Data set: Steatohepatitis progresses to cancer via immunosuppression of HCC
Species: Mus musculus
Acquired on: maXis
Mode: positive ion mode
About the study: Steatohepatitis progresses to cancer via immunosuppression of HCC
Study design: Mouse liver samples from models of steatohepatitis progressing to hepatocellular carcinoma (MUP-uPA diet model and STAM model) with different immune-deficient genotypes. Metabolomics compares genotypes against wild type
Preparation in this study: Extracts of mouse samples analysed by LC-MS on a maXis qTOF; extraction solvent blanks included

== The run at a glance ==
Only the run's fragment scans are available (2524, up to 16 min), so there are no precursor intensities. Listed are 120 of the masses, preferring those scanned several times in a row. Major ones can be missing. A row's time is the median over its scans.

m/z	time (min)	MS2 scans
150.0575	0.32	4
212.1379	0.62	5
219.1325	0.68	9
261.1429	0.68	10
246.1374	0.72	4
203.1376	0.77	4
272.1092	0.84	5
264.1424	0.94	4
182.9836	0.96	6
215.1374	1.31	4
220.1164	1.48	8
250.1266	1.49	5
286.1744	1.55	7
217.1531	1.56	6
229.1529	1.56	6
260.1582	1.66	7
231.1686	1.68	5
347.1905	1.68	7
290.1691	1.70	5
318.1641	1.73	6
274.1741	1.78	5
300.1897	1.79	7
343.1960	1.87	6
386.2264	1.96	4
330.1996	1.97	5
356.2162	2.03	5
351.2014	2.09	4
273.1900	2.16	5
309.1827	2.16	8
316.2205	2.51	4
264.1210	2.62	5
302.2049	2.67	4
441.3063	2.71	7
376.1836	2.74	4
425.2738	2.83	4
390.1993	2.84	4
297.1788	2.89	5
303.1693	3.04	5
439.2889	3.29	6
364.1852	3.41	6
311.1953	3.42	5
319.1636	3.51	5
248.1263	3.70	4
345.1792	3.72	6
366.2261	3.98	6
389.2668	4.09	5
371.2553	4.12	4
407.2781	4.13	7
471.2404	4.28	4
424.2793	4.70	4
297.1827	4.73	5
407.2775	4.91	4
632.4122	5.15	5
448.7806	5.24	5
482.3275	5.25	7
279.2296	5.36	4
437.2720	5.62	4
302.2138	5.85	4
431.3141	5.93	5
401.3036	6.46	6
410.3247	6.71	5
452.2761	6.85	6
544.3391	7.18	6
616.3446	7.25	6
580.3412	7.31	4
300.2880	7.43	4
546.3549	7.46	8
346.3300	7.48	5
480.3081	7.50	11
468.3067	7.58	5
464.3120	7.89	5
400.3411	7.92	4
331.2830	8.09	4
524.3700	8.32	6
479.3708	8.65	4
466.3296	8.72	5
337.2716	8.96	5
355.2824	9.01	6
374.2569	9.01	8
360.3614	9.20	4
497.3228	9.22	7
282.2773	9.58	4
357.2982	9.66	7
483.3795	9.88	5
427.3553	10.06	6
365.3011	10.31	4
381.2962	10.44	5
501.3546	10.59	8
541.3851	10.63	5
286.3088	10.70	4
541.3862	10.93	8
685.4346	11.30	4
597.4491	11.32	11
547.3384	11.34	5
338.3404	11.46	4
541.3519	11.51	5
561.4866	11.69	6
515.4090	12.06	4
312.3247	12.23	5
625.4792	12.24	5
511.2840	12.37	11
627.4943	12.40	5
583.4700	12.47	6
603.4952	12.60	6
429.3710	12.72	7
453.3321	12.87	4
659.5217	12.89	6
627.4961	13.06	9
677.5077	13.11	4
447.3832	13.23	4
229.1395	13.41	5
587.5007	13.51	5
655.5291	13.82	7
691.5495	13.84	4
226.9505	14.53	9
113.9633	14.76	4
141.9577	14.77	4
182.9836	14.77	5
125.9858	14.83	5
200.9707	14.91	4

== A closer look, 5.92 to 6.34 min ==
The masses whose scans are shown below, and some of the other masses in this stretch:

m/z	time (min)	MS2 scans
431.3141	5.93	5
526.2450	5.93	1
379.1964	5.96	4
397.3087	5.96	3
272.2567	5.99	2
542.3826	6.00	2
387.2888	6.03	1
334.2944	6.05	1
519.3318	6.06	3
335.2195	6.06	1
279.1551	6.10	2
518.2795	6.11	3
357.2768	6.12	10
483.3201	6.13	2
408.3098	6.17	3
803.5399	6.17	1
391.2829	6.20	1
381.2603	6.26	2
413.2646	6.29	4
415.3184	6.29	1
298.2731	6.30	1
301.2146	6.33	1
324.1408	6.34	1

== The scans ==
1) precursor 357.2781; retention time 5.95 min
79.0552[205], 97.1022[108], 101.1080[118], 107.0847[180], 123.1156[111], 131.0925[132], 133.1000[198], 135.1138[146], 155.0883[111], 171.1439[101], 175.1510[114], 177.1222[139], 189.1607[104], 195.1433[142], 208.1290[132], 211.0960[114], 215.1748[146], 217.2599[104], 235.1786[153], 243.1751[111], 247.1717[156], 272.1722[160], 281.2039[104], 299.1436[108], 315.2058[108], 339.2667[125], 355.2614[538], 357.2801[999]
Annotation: Mass differences fit H2O to 339.2667. By mass alone: 133.1000 C10H13+, 123.1156 C9H15+, 107.0847 C8H11+.

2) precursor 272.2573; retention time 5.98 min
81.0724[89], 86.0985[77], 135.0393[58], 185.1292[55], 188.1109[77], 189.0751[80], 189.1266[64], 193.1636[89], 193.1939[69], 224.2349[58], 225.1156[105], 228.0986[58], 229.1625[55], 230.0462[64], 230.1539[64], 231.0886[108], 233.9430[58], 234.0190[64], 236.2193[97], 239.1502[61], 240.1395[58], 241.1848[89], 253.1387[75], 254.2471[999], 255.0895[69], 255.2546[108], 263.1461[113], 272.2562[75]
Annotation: Ion formula C16H34NO2+; adduct and structure open.
Peak formulas, by exact mass: 193.1939 C14H25+ | 224.2349 C15H30N+ loss of CH4O2 | 254.2471 C16H32NO+ loss of H2O | 272.2562 precursor

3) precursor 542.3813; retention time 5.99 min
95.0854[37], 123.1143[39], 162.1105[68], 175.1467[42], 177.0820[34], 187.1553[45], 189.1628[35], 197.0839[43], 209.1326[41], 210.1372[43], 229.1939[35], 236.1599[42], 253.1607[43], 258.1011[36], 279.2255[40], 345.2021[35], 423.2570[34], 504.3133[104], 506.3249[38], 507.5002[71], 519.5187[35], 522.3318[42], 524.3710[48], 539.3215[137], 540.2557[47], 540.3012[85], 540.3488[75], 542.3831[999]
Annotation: Mass differences fit H2O to 524.3710. By mass alone: 95.0854 C7H11+.

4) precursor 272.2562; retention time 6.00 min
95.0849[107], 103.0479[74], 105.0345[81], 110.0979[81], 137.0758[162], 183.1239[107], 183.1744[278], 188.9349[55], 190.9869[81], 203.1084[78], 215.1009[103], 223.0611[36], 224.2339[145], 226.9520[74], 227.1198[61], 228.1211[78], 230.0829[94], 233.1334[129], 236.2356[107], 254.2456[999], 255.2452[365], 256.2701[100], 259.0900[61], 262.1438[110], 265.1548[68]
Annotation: Ion C16H34NO2+, likely [M+H]+ of C16H33NO2; structure open.
Peak formulas, by exact mass: 95.0849 C7H11+ | 183.1744 C12H23O+ loss of C4H11NO | 236.2356 C16H30N+ loss of 2 H2O | 254.2456 C16H32NO+ loss of H2O

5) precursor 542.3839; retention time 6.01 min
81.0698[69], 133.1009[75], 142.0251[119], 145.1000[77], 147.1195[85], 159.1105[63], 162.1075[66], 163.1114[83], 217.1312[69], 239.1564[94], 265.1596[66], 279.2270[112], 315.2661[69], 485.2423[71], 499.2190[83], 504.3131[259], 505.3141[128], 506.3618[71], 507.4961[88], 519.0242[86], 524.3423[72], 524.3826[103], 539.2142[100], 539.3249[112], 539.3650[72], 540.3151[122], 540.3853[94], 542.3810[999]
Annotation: Mass differences fit 2 H2O to 506.3618. By mass alone: 145.1000 C11H13+, 133.1009 C10H13+, 81.0698 C6H9+.

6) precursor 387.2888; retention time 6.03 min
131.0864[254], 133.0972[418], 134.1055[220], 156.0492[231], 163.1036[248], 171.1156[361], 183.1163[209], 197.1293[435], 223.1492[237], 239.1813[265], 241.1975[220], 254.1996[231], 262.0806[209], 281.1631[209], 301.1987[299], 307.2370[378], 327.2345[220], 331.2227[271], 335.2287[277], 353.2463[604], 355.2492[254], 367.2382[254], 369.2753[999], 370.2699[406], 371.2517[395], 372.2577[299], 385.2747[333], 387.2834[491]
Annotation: Best ion formula, uncertain: C25H39O3+. Much of the strong signal is not assigned to this ion.

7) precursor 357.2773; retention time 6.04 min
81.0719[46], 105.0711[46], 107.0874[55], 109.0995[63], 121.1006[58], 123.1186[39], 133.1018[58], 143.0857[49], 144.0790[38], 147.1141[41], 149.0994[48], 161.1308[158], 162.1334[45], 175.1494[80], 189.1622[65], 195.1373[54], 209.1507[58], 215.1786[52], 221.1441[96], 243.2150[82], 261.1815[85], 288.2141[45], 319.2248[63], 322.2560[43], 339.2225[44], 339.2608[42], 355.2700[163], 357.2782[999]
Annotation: Ion formula C24H37O2+; adduct and structure open.

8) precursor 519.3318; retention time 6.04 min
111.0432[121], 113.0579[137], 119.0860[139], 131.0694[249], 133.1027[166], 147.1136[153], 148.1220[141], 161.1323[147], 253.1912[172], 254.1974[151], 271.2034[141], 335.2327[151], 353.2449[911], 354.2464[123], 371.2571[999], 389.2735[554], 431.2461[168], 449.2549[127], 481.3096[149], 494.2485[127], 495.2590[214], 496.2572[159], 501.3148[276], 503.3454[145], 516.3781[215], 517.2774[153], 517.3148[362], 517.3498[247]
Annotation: Ion formula C30H47O7+; adduct and structure open. This scan alone may not settle the call.

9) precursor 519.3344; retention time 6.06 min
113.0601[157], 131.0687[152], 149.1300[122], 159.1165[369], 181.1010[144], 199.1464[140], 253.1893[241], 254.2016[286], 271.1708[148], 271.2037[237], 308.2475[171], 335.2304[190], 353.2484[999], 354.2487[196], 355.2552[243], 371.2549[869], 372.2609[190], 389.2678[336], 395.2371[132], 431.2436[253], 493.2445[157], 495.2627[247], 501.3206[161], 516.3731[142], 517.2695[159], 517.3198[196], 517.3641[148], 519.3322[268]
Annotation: By mass alone: 159.1165 C12H15+, 113.0601 C6H9O2+.

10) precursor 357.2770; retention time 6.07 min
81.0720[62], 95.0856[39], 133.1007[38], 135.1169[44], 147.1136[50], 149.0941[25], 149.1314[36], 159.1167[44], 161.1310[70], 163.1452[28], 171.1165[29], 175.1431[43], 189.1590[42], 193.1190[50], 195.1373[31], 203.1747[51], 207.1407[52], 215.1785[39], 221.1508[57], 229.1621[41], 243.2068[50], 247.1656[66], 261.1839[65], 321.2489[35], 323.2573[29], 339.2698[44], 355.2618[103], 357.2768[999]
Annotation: Ion formula C24H37O2+; adduct and structure open.

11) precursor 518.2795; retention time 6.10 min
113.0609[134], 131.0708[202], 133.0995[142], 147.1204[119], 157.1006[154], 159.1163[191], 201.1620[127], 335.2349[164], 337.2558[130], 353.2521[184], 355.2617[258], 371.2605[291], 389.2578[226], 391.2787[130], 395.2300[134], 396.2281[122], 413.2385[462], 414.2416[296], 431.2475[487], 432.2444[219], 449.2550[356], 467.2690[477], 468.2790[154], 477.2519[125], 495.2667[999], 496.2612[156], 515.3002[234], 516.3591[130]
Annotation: By mass alone: 159.1163 C12H15+, 157.1006 C12H13+.

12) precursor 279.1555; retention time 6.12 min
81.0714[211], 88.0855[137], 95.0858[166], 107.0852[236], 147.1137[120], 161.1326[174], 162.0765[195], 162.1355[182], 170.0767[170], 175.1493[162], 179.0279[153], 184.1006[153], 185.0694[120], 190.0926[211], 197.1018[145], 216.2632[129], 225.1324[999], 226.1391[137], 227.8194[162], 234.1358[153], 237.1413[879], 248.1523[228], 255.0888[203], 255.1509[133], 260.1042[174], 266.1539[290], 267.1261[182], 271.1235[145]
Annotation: Mass differences fit C5H8O4 to 147.1137. By mass alone: 107.0852 C8H11+, 95.0858 C7H11+, 88.0855 C3H10N3+.

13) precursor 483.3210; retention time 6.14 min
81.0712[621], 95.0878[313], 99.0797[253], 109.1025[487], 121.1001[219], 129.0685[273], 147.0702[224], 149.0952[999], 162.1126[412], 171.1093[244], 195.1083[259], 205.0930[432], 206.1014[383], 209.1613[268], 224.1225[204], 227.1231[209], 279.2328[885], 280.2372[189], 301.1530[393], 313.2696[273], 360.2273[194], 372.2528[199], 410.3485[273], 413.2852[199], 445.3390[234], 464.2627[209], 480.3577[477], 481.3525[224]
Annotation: By mass alone: 121.1001 C9H13+.

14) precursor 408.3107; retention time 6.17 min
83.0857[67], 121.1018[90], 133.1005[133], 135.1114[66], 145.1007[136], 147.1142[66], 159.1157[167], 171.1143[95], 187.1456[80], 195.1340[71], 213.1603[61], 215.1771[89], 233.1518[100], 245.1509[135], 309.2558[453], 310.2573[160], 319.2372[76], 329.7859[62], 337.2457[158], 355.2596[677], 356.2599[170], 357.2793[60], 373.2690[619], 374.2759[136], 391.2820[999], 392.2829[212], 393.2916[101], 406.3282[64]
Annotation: [M+NH4]+ of C24H38O4; probably 12-Ketolithocholic acid, CC(CCC(=O)O)C1CCC2C3CCC4CC(O)CCC4(C)C3CC(=O)C12C or a near isomer. Class: Steroids and steroid derivatives.
Candidates for C24H38O4 [M+NH4]+, with the chance of each: 12-Ketolithocholic acid, CC(CCC(=O)O)C1CCC2C3CCC4CC(O)CCC4(C)C3CC(=O)C12C 0.46 | 3a,7k-chenodeoxy-cholic-acid, CC(CCC(=O)O)C1CCC2C3C(=O)CC4CC(O)CCC4(C)C3CCC12C 0.07 | 3beta-Hydroxy-11-oxo-5beta-cholan-24-oic Acid, CC(CCC(=O)O)C1CCC2C3CCC4CC(O)CCC4(C)C3C(=O)CC12C 0.04 | CC(CCC(=O)O)C1CCC2C3CCC4CCCCC4(C)C3C(=O)C(O)C12C 0.03 | not listed 0.40
Peak formulas, by exact mass: 83.0857 C6H11+ | 121.1018 C9H13+ | 133.1005 C10H13+ | 145.1007 C11H13+ | 159.1157 C12H15+ | 215.1771 C16H23+ | 233.1518 C15H21O2+ | 309.2558 C23H33+ | 355.2596 C24H35O2+ loss of 2 H2O + NH3 | 391.2820 C24H39O4+ loss of NH3

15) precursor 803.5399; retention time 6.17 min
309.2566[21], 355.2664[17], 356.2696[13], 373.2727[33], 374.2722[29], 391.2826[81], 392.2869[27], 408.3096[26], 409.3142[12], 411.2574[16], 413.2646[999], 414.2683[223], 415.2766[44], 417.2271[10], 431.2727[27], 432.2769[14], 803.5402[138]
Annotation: Appears at about the same time as scan 14, and together they fit one molecule, C24H38O4, as [M+NH4]+ there and [2M+Na]+ here. That would make the ion C48H76NaO8+.

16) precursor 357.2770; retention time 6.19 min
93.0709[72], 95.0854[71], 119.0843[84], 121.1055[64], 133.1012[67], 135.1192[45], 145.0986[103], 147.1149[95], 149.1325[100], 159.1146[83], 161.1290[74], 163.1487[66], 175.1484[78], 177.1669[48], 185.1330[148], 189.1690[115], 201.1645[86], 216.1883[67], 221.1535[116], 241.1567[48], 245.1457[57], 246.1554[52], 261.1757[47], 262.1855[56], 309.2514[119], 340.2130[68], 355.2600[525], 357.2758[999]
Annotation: Ion formula C24H37O2+; adduct and structure open. This scan alone may not settle the call.

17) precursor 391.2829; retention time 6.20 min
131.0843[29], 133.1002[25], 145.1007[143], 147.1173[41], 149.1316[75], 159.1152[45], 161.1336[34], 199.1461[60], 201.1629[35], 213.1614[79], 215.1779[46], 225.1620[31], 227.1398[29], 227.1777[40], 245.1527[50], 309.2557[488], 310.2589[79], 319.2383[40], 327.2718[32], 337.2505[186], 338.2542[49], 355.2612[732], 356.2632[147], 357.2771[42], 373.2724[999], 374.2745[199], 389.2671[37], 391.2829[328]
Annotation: Elutes with scan 14, and together they fit one molecule, C24H38O4, as [M+NH4]+ there and [M+H]+ here. [M+H]+ of C24H38O4. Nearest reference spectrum 12-Ketolithocholic acid, CC12C(=O)CC3C(CCC4CC(O)CCC43C)C1CCC2C(C)CCC(=O)O; the fit is partial, so an isomer is as likely. Belongs to Lipids and lipid-like molecules > Steroids and steroid derivatives.
Peak formulas, by exact mass: 145.1007 C11H13+ | 149.1316 C11H17+ | 199.1461 C15H19+ | 201.1629 C15H21+ | 213.1614 C16H21+ | 215.1779 C16H23+ | 227.1777 C17H23+ | 245.1527 C16H21O2+ | 309.2557 C23H33+ | 319.2383 C24H31+ | 337.2505 C24H33O+ loss of 3 H2O | 355.2612 C24H35O2+ loss of 2 H2O | 373.2724 C24H37O3+ loss of H2O | 391.2829 precursor

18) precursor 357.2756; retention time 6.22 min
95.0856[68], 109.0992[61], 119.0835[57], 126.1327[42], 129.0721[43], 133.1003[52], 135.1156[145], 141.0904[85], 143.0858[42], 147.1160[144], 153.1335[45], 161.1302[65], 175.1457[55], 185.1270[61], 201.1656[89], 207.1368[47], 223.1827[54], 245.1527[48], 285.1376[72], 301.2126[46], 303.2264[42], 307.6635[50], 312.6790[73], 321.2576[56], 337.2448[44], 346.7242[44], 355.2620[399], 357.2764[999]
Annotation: Ion formula C24H37O2+; adduct and structure open. This scan alone may not settle the call.

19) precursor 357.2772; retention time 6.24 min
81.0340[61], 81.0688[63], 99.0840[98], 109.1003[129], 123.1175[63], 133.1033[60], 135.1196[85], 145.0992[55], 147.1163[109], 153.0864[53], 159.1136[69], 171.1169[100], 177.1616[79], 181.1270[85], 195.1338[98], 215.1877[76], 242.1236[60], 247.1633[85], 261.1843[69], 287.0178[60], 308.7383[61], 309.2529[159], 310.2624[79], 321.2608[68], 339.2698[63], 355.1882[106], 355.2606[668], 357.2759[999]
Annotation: Ion formula C24H37O2+; adduct and structure open.

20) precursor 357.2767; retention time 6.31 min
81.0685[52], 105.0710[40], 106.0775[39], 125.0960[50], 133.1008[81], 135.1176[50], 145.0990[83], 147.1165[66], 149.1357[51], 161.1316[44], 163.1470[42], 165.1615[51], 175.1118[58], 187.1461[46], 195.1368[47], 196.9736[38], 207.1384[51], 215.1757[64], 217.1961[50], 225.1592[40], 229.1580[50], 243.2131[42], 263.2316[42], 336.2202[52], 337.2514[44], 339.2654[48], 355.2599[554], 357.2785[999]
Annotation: Ion formula C24H37O2+; adduct and structure open. This scan alone may not settle the call.

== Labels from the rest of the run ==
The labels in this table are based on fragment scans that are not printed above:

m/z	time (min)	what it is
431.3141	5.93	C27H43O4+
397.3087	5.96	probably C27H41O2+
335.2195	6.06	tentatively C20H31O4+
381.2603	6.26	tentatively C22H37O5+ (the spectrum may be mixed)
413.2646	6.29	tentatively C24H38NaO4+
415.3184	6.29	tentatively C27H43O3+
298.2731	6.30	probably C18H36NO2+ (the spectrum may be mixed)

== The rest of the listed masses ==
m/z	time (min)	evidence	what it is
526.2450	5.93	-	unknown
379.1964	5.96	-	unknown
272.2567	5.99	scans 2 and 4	probably C16H33NO2 [M+H]+
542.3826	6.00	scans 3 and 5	unknown
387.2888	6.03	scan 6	tentatively C25H39O3+ (the spectrum may be mixed)
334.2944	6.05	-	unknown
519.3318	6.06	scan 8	probably C30H47O7+
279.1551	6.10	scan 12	unknown
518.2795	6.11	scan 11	unknown
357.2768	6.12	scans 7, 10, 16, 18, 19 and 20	probably C24H37O2+
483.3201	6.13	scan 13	unknown
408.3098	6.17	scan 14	likely 12-Ketolithocholic acid or an isomer, C24H38O4 [M+NH4]+
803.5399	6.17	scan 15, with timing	probably [2M+Na]+ of the molecule that gives 408.3098 (likely 12-Ketolithocholic acid or an isomer)
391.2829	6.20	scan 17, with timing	probably [M+H]+ of the molecule that gives 408.3098 (likely 12-Ketolithocholic acid or an isomer)
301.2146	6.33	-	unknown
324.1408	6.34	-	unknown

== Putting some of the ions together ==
- At 6.17 min, 3 masses probably come from one molecule, likely 12-Ketolithocholic acid or an isomer (C24H38O4): 408.3098 [M+NH4]+, 391.2829 [M+H]+ and 803.5399 [2M+Na]+.